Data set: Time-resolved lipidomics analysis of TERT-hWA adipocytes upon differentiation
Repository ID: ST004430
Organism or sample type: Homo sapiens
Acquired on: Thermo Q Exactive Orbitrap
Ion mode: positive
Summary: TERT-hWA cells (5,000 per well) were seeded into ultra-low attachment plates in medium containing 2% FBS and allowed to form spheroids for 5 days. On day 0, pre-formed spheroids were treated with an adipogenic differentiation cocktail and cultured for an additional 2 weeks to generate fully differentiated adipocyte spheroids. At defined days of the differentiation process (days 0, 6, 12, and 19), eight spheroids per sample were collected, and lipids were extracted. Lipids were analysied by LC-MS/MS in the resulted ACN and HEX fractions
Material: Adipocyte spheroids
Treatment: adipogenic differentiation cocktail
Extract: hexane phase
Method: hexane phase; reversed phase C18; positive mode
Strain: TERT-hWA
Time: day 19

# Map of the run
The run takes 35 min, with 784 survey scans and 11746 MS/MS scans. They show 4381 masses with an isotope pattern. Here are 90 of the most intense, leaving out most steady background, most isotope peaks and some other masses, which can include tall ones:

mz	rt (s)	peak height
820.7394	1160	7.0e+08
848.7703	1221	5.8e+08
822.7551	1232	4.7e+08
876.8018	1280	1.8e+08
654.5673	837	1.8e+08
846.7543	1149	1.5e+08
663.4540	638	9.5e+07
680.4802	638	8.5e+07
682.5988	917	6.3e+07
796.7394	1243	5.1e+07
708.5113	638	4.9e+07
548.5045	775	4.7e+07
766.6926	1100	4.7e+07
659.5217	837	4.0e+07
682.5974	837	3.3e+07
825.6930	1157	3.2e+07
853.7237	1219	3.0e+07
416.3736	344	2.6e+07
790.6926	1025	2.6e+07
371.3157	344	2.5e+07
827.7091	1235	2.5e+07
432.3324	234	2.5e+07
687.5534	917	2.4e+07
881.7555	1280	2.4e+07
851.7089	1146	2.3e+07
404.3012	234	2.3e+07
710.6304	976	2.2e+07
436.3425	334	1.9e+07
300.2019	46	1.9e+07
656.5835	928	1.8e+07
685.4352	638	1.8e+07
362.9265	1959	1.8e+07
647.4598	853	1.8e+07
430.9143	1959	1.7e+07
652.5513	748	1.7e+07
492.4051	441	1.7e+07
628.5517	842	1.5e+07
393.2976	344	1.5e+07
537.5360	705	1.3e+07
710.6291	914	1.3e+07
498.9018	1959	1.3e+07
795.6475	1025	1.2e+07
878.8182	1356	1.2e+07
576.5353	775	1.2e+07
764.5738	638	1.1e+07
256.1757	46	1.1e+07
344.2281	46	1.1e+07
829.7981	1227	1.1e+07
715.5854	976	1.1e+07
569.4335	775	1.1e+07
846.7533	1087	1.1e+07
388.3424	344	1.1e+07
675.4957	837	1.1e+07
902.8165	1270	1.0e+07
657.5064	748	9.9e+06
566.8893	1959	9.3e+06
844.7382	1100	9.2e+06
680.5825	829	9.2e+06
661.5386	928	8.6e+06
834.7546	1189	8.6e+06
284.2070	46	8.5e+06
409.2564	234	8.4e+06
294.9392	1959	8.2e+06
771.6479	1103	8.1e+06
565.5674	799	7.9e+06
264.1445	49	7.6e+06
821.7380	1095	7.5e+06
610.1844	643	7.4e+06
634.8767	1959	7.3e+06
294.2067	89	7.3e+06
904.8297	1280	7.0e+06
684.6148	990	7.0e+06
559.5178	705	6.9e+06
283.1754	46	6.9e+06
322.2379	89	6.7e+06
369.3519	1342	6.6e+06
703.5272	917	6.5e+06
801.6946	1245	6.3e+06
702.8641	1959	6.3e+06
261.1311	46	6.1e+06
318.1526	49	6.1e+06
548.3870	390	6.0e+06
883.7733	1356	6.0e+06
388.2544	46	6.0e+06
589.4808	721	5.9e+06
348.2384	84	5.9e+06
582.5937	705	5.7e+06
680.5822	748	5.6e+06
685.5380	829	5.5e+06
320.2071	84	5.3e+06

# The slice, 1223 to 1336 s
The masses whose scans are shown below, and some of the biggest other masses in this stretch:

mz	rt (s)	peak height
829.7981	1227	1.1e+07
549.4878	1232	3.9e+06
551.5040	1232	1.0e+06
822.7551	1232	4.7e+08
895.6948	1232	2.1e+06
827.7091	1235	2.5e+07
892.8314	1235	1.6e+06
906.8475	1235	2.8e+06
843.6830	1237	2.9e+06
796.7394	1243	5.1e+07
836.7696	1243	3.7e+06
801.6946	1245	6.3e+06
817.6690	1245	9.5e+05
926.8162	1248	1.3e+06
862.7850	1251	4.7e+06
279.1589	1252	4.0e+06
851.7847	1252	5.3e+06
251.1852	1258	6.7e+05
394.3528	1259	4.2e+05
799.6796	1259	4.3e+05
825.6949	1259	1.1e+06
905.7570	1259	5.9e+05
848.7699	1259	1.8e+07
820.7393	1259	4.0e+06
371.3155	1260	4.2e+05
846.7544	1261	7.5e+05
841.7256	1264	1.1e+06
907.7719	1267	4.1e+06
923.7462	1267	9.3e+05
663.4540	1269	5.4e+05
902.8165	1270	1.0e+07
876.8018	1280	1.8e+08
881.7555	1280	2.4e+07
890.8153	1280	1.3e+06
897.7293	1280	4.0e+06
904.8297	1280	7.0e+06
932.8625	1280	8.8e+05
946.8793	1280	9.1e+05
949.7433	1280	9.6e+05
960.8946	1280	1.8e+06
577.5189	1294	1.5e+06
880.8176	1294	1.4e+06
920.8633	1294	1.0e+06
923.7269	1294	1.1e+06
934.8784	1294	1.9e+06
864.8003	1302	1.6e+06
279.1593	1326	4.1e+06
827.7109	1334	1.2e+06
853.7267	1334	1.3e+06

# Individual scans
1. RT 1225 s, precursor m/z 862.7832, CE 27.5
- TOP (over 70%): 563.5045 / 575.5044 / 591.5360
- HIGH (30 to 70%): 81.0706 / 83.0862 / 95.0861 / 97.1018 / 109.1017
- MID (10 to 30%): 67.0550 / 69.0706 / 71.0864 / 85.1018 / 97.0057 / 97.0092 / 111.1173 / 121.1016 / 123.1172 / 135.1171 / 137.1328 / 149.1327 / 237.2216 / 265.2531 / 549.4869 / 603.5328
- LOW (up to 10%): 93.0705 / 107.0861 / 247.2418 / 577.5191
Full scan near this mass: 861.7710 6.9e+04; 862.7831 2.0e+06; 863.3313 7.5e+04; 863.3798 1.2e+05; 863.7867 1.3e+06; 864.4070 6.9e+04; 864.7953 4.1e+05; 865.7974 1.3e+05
Level 3: TG 51:2 | C54H100O6 | [M+NH4]+. Sum composition; the individual chains are not resolved.
Peak formulas, by exact mass: 67.0550: C5H7+; 69.0706: C5H9+; 71.0864: C5H11+; 81.0706: C6H9+; 83.0862: C6H11+; 85.1018: C6H13+; 93.0705: C7H9+; 95.0861: C7H11+; 97.1018: C7H13+; 107.0861: C8H11+; 109.1017: C8H13+; 111.1173: C8H15+; 121.1016: C9H13+; 123.1172: C9H15+; 135.1171: C10H15+; 137.1328: C10H17+; 149.1327: C11H17+; 237.2216: C16H29O+; 265.2531: C18H33O+; 563.5045: C36H67O4+; 575.5044: C37H67O4+; 591.5360: C38H71O4+

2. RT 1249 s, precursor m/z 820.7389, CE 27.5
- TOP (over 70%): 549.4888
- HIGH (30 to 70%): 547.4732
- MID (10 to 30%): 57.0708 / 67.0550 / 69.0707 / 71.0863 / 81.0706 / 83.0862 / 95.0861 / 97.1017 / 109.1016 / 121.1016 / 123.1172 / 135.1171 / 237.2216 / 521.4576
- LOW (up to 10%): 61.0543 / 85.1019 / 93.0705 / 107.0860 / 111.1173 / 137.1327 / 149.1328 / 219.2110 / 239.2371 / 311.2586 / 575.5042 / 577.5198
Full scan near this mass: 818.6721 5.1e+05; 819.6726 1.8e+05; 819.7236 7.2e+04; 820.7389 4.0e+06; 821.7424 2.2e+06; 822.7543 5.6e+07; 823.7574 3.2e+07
Level 3: TG 48:2 | C51H94O6 | [M+NH4]+.
Peak formulas, by exact mass: 57.0708: C4H9+; 67.0550: C5H7+; 69.0707: C5H9+; 71.0863: C5H11+; 81.0706: C6H9+; 83.0862: C6H11+; 85.1019: C6H13+; 95.0861: C7H11+; 97.1017: C7H13+; 109.1016: C8H13+; 111.1173: C8H15+; 121.1016: C9H13+; 123.1172: C9H15+; 135.1171: C10H15+; 137.1327: C10H17+; 149.1328: C11H17+; 219.2110: C16H27+; 237.2216: C16H29O+; 239.2371: C16H31O+; 521.4576: C33H61O4+; 547.4732: C35H63O4+; 549.4888: C35H65O4+; 577.5198: C37H69O4+

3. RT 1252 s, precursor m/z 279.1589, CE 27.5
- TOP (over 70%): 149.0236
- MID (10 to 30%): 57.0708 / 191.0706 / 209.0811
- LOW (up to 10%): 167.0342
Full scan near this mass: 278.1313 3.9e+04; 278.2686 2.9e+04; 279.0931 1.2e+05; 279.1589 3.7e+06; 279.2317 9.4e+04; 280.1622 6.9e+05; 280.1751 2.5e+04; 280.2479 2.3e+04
Likely formula C16H22O4 ([M+H]+, ion C16H23O4+).
Peak formulas, by exact mass: 57.0708: C4H9+; 149.0236: C8H5O3+; 167.0342: C8H7O4+; 191.0706: C11H11O3+ (C5H12O lost); 209.0811: C11H13O4+ (C5H10 lost)
Candidates for C16H22O4 [M+H]+, with the chance of each: 0.06 2-O-pentan-2-yl 1-O-propyl benzene-1,2-dicarboxylate, CCCOC(=O)c1ccccc1C(=O)OC(C)CCC; 0.04 Dibutyl phthalate, CCCCOC(=O)c1ccccc1C(=O)OCCCC; 0.03 Diisobutyl phthalate, CC(C)COC(=O)c1ccccc1C(=O)OCC(C)C; 0.87 none of these

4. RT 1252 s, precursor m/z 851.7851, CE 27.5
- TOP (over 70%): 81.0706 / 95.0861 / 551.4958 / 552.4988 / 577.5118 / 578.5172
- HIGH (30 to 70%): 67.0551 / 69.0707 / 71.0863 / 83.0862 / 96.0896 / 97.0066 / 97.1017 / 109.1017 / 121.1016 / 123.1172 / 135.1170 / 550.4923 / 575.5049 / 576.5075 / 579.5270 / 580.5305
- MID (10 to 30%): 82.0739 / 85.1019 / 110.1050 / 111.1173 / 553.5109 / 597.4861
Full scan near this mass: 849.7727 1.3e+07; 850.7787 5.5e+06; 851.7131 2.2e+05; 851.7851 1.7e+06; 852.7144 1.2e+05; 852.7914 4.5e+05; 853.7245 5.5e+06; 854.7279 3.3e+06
The ion is C52H103N2O6+. Another ion of the same compound would help confirm this.
Peak formulas, by exact mass: 67.0551: C5H7+; 69.0707: C5H9+; 71.0863: C5H11+; 81.0706: C6H9+; 83.0862: C6H11+; 85.1019: C6H13+; 95.0861: C7H11+; 97.1017: C7H13+; 109.1017: C8H13+; 111.1173: C8H15+; 121.1016: C9H13+; 123.1172: C9H15+; 135.1170: C10H15+; 552.4988: C34H66NO4+; 578.5172: C36H68NO4+; 580.5305: C36H70NO4+; 597.4861: C34H65N2O6+

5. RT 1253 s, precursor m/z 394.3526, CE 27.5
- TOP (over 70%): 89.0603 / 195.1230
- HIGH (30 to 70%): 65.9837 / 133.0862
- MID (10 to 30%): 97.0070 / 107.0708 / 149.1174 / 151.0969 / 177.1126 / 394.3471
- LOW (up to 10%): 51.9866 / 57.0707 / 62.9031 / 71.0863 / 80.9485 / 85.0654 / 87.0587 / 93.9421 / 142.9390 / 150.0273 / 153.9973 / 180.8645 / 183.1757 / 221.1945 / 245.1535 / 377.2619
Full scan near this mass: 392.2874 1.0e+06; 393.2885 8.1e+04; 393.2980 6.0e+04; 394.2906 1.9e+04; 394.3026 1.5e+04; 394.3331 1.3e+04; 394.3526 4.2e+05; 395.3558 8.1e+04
Likely formula C21H44O5 ([M+NH4]+, ion C21H48NO5+).
Peak formulas, by exact mass: 57.0707: C4H9+; 71.0863: C5H11+; 107.0708: C4H11O3+; 149.1174: C7H17O3+; 151.0969: C6H15O4+; 195.1230: C8H19O5+
Candidates for C21H44O5 [M+NH4]+, with the chance of each: 0.13 2-[2-[2-(2-tridecoxyethoxy)ethoxy]ethoxy]ethanol, CCCCCCCCCCCCCOCCOCCOCCOCCO; 0.06 2-[2-[2-(2-tridecan-7-yloxyethoxy)ethoxy]ethoxy]ethanol, CCCCCCC(CCCCCC)OCCOCCOCCOCCO; 0.04 CCCCCCCCCCCC(C)OCCOCCOCCOCCO (in silico); 0.77 none of these

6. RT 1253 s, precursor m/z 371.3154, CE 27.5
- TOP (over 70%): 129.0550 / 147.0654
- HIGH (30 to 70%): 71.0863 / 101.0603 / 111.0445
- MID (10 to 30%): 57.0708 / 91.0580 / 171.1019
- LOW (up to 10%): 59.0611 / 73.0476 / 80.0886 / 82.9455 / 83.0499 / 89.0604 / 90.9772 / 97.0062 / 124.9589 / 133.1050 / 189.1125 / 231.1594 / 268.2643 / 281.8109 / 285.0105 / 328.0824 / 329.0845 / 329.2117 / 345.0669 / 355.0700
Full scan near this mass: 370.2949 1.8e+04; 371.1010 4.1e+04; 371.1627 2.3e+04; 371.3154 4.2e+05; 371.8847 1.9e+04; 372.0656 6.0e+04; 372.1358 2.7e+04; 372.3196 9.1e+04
Tentative: Di(2-ethylhexyl) adipate (C22H42O4, [M+H]+), CCCCC(CC)COC(=O)CCCCC(=O)OCC(CC)CCCC, or a close isomer.
Peak formulas, by exact mass: 57.0708: C4H9+; 71.0863: C5H11+; 101.0603: C5H9O2+; 111.0445: C6H7O2+; 129.0550: C6H9O3+; 147.0654: C6H11O4+

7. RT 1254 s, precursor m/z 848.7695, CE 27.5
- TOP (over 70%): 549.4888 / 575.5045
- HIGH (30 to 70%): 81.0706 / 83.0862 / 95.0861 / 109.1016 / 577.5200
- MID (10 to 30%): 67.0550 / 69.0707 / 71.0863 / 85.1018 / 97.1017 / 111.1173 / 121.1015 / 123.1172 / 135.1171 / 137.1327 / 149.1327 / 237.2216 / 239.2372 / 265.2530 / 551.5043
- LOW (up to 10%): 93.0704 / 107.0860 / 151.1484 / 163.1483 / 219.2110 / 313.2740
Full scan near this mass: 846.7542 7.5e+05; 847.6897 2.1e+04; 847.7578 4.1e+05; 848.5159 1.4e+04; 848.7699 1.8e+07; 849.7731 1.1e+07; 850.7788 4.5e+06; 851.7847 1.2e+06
[M+NH4]+ of TG 50:2, C53H98O6 (rule-based lipid annotation). Only the total of carbons and double bonds is known.
Peak formulas, by exact mass: 67.0550: C5H7+; 69.0707: C5H9+; 71.0863: C5H11+; 81.0706: C6H9+; 83.0862: C6H11+; 85.1018: C6H13+; 93.0704: C7H9+; 95.0861: C7H11+; 97.1017: C7H13+; 107.0860: C8H11+; 109.1016: C8H13+; 111.1173: C8H15+; 121.1015: C9H13+; 123.1172: C9H15+; 135.1171: C10H15+; 137.1327: C10H17+; 149.1327: C11H17+; 151.1484: C11H19+; 163.1483: C12H19+; 219.2110: C16H27+; 237.2216: C16H29O+; 239.2372: C16H31O+; 265.2530: C18H33O+; 313.2740: C19H37O3+; 549.4888: C35H65O4+; 551.5043: C35H67O4+; 575.5045: C37H67O4+; 577.5200: C37H69O4+

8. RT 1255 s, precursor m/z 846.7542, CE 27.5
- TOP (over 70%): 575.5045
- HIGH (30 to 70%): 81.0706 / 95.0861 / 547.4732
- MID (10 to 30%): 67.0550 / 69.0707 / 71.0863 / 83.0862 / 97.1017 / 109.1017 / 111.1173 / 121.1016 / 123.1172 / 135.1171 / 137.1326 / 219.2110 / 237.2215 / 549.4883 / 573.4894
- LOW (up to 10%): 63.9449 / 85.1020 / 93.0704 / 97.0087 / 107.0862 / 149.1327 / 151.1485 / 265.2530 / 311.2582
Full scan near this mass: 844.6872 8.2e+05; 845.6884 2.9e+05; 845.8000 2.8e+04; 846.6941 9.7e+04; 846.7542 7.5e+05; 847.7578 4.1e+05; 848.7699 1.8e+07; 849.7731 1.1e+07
[M+NH4]+ of TG 50:3, C53H96O6 (rule-based lipid annotation).
Peak formulas, by exact mass: 67.0550: C5H7+; 69.0707: C5H9+; 71.0863: C5H11+; 81.0706: C6H9+; 83.0862: C6H11+; 85.1020: C6H13+; 93.0704: C7H9+; 95.0861: C7H11+; 97.1017: C7H13+; 107.0862: C8H11+; 109.1017: C8H13+; 111.1173: C8H15+; 121.1016: C9H13+; 123.1172: C9H15+; 135.1171: C10H15+; 137.1326: C10H17+; 149.1327: C11H17+; 151.1485: C11H19+; 219.2110: C16H27+; 237.2215: C16H29O+; 265.2530: C18H33O+; 311.2582: C19H35O3+; 547.4732: C35H63O4+; 549.4883: C35H65O4+; 573.4894: C37H65O4+; 575.5045: C37H67O4+

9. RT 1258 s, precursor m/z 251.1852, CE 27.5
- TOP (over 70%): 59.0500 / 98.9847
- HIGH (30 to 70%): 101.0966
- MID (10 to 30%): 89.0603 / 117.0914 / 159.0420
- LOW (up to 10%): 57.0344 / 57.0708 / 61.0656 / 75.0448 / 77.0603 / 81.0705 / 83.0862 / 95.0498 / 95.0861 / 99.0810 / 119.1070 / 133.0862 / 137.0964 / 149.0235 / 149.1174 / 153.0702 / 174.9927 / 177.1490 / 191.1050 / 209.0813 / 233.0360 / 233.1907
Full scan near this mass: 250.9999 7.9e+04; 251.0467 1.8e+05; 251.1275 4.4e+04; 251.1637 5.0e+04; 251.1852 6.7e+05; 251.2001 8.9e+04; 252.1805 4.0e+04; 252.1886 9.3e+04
Likely formula C12H26O5 ([M+H]+, ion C12H27O5+).
Peak formulas, by exact mass: 57.0344: C3H5O+; 59.0500: C3H7O+; 75.0448: C3H7O2+; 83.0862: C6H11+; 89.0603: C4H9O2+; 95.0498: C6H7O+; 101.0966: C6H13O+; 117.0914: C6H13O2+; 133.0862: C6H13O3+; 137.0964: C9H13O+; 149.1174: C7H17O3+
Candidates for C12H26O5 [M+H]+, with the chance of each: 0.31 Tetrapropylene glycol, CC(O)COC(C)COC(C)COC(C)CO; 0.06 1-[2-[2-(2-hydroxypropoxy)propoxy]propoxy]propan-2-ol, CC(O)COCC(C)OCC(C)OCC(C)O; 0.05 3-[3-[3-(3-hydroxypropoxy)propoxy]propoxy]propan-1-ol, OCCCOCCCOCCCOCCCO; 0.03 CC(O)COC(C)COCC(C)OCC(C)O; 0.55 none of these

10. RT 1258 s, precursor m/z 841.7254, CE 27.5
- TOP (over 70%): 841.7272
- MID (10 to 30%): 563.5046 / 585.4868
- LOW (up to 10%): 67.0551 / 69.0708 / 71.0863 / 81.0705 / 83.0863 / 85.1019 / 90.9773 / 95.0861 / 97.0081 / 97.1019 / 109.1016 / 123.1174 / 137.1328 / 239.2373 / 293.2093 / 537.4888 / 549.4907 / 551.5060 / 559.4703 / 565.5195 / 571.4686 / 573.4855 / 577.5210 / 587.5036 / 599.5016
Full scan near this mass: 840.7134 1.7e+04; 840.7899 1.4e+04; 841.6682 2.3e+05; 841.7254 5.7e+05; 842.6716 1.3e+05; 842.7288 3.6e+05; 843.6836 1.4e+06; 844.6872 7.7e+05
Likely formula C52H98O6 ([M+Na]+, ion C52H98NaO6+).
Peak formulas, by exact mass: 67.0551: C5H7+; 69.0708: C5H9+; 71.0863: C5H11+; 81.0705: C6H9+; 83.0863: C6H11+; 85.1019: C6H13+; 95.0861: C7H11+; 97.1019: C7H13+; 109.1016: C8H13+; 123.1174: C9H15+; 137.1328: C10H17+; 239.2373: C16H31O+; 293.2093: C16H30NaO3+; 549.4907: C35H65O4+; 551.5060: C35H67O4+; 559.4703: C34H64NaO4+; 573.4855: C35H66NaO4+; 585.4868: C36H66NaO4+; 599.5016: C37H68NaO4+; 841.7272: C52H98NaO6+ (precursor)

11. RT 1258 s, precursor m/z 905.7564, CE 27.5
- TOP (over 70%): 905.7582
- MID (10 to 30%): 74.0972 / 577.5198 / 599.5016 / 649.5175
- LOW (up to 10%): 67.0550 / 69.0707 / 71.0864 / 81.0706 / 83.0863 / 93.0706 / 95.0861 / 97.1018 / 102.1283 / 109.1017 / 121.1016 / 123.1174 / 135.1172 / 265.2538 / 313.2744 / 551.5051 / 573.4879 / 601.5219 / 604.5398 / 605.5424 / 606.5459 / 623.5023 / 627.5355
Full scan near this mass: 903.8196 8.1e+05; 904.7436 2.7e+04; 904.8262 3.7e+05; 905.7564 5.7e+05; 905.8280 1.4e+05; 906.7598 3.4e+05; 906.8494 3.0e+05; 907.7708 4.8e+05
Likely formula C57H102O6 ([M+Na]+, ion C57H102NaO6+). A better scan would help confirm this.
Peak formulas, by exact mass: 67.0550: C5H7+; 69.0707: C5H9+; 71.0864: C5H11+; 81.0706: C6H9+; 83.0863: C6H11+; 93.0706: C7H9+; 95.0861: C7H11+; 97.1018: C7H13+; 109.1017: C8H13+; 121.1016: C9H13+; 123.1174: C9H15+; 135.1172: C10H15+; 265.2538: C18H33O+; 313.2744: C19H37O3+; 599.5016: C37H68NaO4+; 601.5219: C39H69O4+; 623.5023: C39H68NaO4+; 649.5175: C41H70NaO4+; 905.7582: C57H102NaO6+ (precursor)

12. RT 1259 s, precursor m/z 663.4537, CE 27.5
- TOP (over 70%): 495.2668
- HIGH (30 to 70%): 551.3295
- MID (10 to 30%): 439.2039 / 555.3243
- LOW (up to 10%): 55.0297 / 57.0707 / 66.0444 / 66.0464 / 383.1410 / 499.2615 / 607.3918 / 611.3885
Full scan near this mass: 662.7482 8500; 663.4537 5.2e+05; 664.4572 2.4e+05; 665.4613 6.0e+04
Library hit: Tris(2,4-di-tert-butylphenyl)phosphate; C42H63O4P; [M+H]+; CC(C)(C)c1ccc(OP(=O)(Oc2ccc(C(C)(C)C)cc2C(C)(C)C)Oc2ccc(C(C)(C)C)cc2C(C)(C)C)c(C(C)(C)C)c1.
Peak formulas, by exact mass: 383.1410: C22H24O4P+; 439.2039: C26H32O4P+; 495.2668: C30H40O4P+; 551.3295: C34H48O4P+; 607.3918: C38H56O4P+ (C4H8 lost)

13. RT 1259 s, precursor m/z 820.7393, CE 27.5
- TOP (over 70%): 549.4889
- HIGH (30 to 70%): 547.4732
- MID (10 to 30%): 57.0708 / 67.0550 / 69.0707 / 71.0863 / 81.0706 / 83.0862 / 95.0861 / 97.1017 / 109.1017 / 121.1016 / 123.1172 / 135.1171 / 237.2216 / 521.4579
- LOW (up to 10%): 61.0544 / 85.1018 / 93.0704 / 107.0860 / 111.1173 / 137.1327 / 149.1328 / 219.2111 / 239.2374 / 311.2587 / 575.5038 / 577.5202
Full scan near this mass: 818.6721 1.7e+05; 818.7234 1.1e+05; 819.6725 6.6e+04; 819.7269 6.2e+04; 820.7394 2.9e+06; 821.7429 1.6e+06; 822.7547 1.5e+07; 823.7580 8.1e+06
Level 3: TG 48:2 | C51H94O6 | [M+NH4]+. Sum composition; the individual chains are not resolved.
Peak formulas, by exact mass: 57.0708: C4H9+; 67.0550: C5H7+; 69.0707: C5H9+; 71.0863: C5H11+; 81.0706: C6H9+; 83.0862: C6H11+; 85.1018: C6H13+; 95.0861: C7H11+; 97.1017: C7H13+; 109.1017: C8H13+; 111.1173: C8H15+; 121.1016: C9H13+; 123.1172: C9H15+; 135.1171: C10H15+; 137.1327: C10H17+; 149.1328: C11H17+; 219.2111: C16H27+; 237.2216: C16H29O+; 239.2374: C16H31O+; 521.4579: C33H61O4+; 547.4732: C35H63O4+; 549.4889: C35H65O4+; 577.5202: C37H69O4+

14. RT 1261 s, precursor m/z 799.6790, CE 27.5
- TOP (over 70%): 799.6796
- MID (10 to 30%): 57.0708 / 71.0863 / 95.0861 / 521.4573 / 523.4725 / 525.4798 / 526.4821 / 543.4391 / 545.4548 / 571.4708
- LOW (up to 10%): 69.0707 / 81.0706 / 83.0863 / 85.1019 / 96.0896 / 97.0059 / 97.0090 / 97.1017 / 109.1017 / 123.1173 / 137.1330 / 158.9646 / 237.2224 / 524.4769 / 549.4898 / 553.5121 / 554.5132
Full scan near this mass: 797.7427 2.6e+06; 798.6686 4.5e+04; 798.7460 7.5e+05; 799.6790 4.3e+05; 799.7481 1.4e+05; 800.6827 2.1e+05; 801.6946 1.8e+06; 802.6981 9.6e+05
Ion formula probably C49H92NaO6+.
Peak formulas, by exact mass: 57.0708: C4H9+; 69.0707: C5H9+; 71.0863: C5H11+; 81.0706: C6H9+; 83.0863: C6H11+; 85.1019: C6H13+; 95.0861: C7H11+; 97.1017: C7H13+; 109.1017: C8H13+; 123.1173: C9H15+; 137.1330: C10H17+; 237.2224: C16H29O+; 543.4391: C33H60NaO4+; 545.4548: C33H62NaO4+; 549.4898: C35H65O4+; 571.4708: C35H64NaO4+; 799.6796: C49H92NaO6+ (precursor)

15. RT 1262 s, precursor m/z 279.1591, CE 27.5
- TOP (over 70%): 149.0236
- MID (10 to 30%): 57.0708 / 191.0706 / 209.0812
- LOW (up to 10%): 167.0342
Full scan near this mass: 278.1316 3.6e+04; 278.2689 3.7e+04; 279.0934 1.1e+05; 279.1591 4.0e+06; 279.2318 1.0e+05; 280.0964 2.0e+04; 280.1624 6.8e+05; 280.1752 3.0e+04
Likely formula C16H22O4 ([M+H]+, ion C16H23O4+).
Peak formulas, by exact mass: 57.0708: C4H9+; 149.0236: C8H5O3+; 167.0342: C8H7O4+; 191.0706: C11H11O3+ (C5H12O lost); 209.0812: C11H13O4+ (C5H10 lost)
Candidates for C16H22O4 [M+H]+, with the chance of each: 0.06 2-O-pentan-2-yl 1-O-propyl benzene-1,2-dicarboxylate, CCCOC(=O)c1ccccc1C(=O)OC(C)CCC; 0.04 Dibutyl phthalate, CCCCOC(=O)c1ccccc1C(=O)OCCCC; 0.03 Diisobutyl phthalate, CC(C)COC(=O)c1ccccc1C(=O)OCC(C)C; 0.87 none of these

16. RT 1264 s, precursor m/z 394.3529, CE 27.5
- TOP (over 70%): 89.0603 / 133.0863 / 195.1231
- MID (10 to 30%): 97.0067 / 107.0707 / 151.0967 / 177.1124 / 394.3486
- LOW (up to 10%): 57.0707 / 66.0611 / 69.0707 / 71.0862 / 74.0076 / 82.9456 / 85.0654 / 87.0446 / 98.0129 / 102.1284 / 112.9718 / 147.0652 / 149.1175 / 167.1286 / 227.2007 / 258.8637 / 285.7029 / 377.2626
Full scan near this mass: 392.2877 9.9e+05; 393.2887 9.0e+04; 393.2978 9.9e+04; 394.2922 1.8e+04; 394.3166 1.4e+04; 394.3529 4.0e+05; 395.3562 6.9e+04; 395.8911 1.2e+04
Likely formula C21H44O5 ([M+NH4]+, ion C21H48NO5+).
Peak formulas, by exact mass: 57.0707: C4H9+; 69.0707: C5H9+; 71.0862: C5H11+; 87.0446: C4H7O2+; 107.0707: C4H11O3+; 147.0652: C6H11O4+; 149.1175: C7H17O3+; 151.0967: C6H15O4+; 195.1231: C8H19O5+
Candidates for C21H44O5 [M+NH4]+, with the chance of each: 0.13 2-[2-[2-(2-tridecoxyethoxy)ethoxy]ethoxy]ethanol, CCCCCCCCCCCCCOCCOCCOCCOCCO; 0.06 2-[2-[2-(2-tridecan-7-yloxyethoxy)ethoxy]ethoxy]ethanol, CCCCCCC(CCCCCC)OCCOCCOCCOCCO; 0.04 CCCCCCCCCCCC(C)OCCOCCOCCOCCO (in silico); 0.77 none of these

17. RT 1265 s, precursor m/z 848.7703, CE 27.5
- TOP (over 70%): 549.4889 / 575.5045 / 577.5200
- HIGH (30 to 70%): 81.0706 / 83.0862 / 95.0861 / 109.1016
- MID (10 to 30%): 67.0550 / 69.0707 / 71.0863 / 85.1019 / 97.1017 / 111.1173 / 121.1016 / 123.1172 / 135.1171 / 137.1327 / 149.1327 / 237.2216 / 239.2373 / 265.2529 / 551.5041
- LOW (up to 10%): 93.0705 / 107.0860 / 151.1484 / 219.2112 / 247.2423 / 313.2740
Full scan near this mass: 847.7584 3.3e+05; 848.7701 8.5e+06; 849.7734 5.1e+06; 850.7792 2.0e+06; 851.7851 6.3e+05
Lipid: TG 50:2 (C53H98O6, [M+NH4]+).
Peak formulas, by exact mass: 67.0550: C5H7+; 69.0707: C5H9+; 71.0863: C5H11+; 81.0706: C6H9+; 83.0862: C6H11+; 85.1019: C6H13+; 93.0705: C7H9+; 95.0861: C7H11+; 97.1017: C7H13+; 107.0860: C8H11+; 109.1016: C8H13+; 111.1173: C8H15+; 121.1016: C9H13+; 123.1172: C9H15+; 135.1171: C10H15+; 137.1327: C10H17+; 149.1327: C11H17+; 151.1484: C11H19+; 219.2112: C16H27+; 237.2216: C16H29O+; 239.2373: C16H31O+; 247.2423: C18H31+; 265.2529: C18H33O+; 313.2740: C19H37O3+; 549.4889: C35H65O4+; 551.5041: C35H67O4+; 575.5045: C37H67O4+; 577.5200: C37H69O4+

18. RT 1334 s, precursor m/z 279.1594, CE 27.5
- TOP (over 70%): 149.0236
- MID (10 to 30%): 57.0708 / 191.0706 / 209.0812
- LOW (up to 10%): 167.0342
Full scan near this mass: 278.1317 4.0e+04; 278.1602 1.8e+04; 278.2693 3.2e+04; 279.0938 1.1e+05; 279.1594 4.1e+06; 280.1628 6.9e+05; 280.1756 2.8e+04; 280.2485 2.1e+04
Likely formula C16H22O4 ([M+H]+, ion C16H23O4+). Class: Benzene and substituted derivatives.
Peak formulas, by exact mass: 57.0708: C4H9+; 149.0236: C8H5O3+; 167.0342: C8H7O4+; 191.0706: C11H11O3+ (C5H12O lost); 209.0812: C11H13O4+ (C5H10 lost)
Candidates for C16H22O4 [M+H]+, with the chance of each: 0.06 2-O-pentan-2-yl 1-O-propyl benzene-1,2-dicarboxylate, CCCOC(=O)c1ccccc1C(=O)OC(C)CCC; 0.04 Dibutyl phthalate, CCCCOC(=O)c1ccccc1C(=O)OCCCC; 0.03 Diisobutyl phthalate, CC(C)COC(=O)c1ccccc1C(=O)OCC(C)C; 0.87 none of these

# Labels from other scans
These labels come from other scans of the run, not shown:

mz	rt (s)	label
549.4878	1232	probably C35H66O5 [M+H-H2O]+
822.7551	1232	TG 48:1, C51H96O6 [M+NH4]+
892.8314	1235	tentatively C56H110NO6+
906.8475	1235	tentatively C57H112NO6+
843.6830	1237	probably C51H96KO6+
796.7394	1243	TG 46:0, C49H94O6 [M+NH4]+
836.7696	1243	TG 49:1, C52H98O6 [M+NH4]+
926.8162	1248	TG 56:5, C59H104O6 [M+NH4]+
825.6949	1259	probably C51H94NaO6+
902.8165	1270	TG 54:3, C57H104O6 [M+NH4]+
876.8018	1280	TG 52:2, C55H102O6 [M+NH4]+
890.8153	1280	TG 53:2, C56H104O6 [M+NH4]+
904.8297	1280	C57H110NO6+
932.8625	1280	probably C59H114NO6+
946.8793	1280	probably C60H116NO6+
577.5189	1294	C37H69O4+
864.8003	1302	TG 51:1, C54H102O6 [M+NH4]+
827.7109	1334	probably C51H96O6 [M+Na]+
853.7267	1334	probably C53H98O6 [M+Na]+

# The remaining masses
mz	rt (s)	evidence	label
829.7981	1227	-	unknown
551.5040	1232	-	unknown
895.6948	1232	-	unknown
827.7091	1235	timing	probably [M+Na]+ of the molecule that gives 822.7551 (TG 48:1)
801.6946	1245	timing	probably [M+Na]+ of the molecule that gives 796.7394 (TG 46:0)
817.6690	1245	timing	probably [M+K]+ of the molecule that gives 796.7394 (TG 46:0)
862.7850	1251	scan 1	TG 51:2, C54H100O6 [M+NH4]+
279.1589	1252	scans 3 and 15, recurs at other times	probably C16H22O4 [M+H]+ (perhaps background, or a peak's tail)
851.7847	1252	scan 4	probably C52H103N2O6+
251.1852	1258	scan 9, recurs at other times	probably C12H26O5 [M+H]+ (perhaps background, or a peak's tail)
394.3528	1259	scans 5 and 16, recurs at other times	probably C21H44O5 [M+NH4]+ (perhaps background, or a peak's tail)
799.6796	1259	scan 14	tentatively C49H92NaO6+
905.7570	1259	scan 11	probably C57H102O6 [M+Na]+
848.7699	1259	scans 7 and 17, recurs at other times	TG 50:2, C53H98O6 [M+NH4]+ (perhaps background, or a peak's tail)
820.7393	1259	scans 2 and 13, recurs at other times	TG 48:2, C51H94O6 [M+NH4]+ (perhaps background, or a peak's tail)
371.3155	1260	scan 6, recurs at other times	tentatively Di(2-ethylhexyl) adipate or an isomer, C22H42O4 [M+H]+, usually a lab contaminant (perhaps background, or a peak's tail)
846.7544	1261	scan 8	TG 50:3, C53H96O6 [M+NH4]+
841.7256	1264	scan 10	probably C52H98O6 [M+Na]+
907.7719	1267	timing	probably [M+Na]+ of the molecule that gives 902.8165 (TG 54:3)
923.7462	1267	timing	probably [M+K]+ of the molecule that gives 902.8165 (TG 54:3)
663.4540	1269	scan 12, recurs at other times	putatively Tris(2,4-di-tert-butylphenyl)phosphate, C42H63O4P [M+H]+, usually a lab contaminant (perhaps background, or a peak's tail)
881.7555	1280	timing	probably [M+Na]+ of the molecule that gives 876.8018 (TG 52:2)
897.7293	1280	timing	probably [M+K]+ of the molecule that gives 876.8018 (TG 52:2)
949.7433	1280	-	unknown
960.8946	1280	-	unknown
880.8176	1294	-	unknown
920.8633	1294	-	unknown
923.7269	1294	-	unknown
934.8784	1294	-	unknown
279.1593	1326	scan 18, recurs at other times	probably C16H22O4 [M+H]+ (perhaps background, or a peak's tail)

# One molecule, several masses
- At 1232 s, 2 masses probably come from one molecule, TG 48:1 (C51H96O6): 822.7551 [M+NH4]+ and 827.7091 [M+Na]+.
- At 1243 s, 3 masses probably come from one molecule, TG 46:0 (C49H94O6): 796.7394 [M+NH4]+, 801.6946 [M+Na]+ and 817.6690 [M+K]+.
- At 1270 s, 3 masses probably come from one molecule, TG 54:3 (C57H104O6): 902.8165 [M+NH4]+, 907.7719 [M+Na]+ and 923.7462 [M+K]+.
- At 1280 s, 3 masses probably come from one molecule, TG 52:2 (C55H102O6): 876.8018 [M+NH4]+, 881.7555 [M+Na]+ and 897.7293 [M+K]+.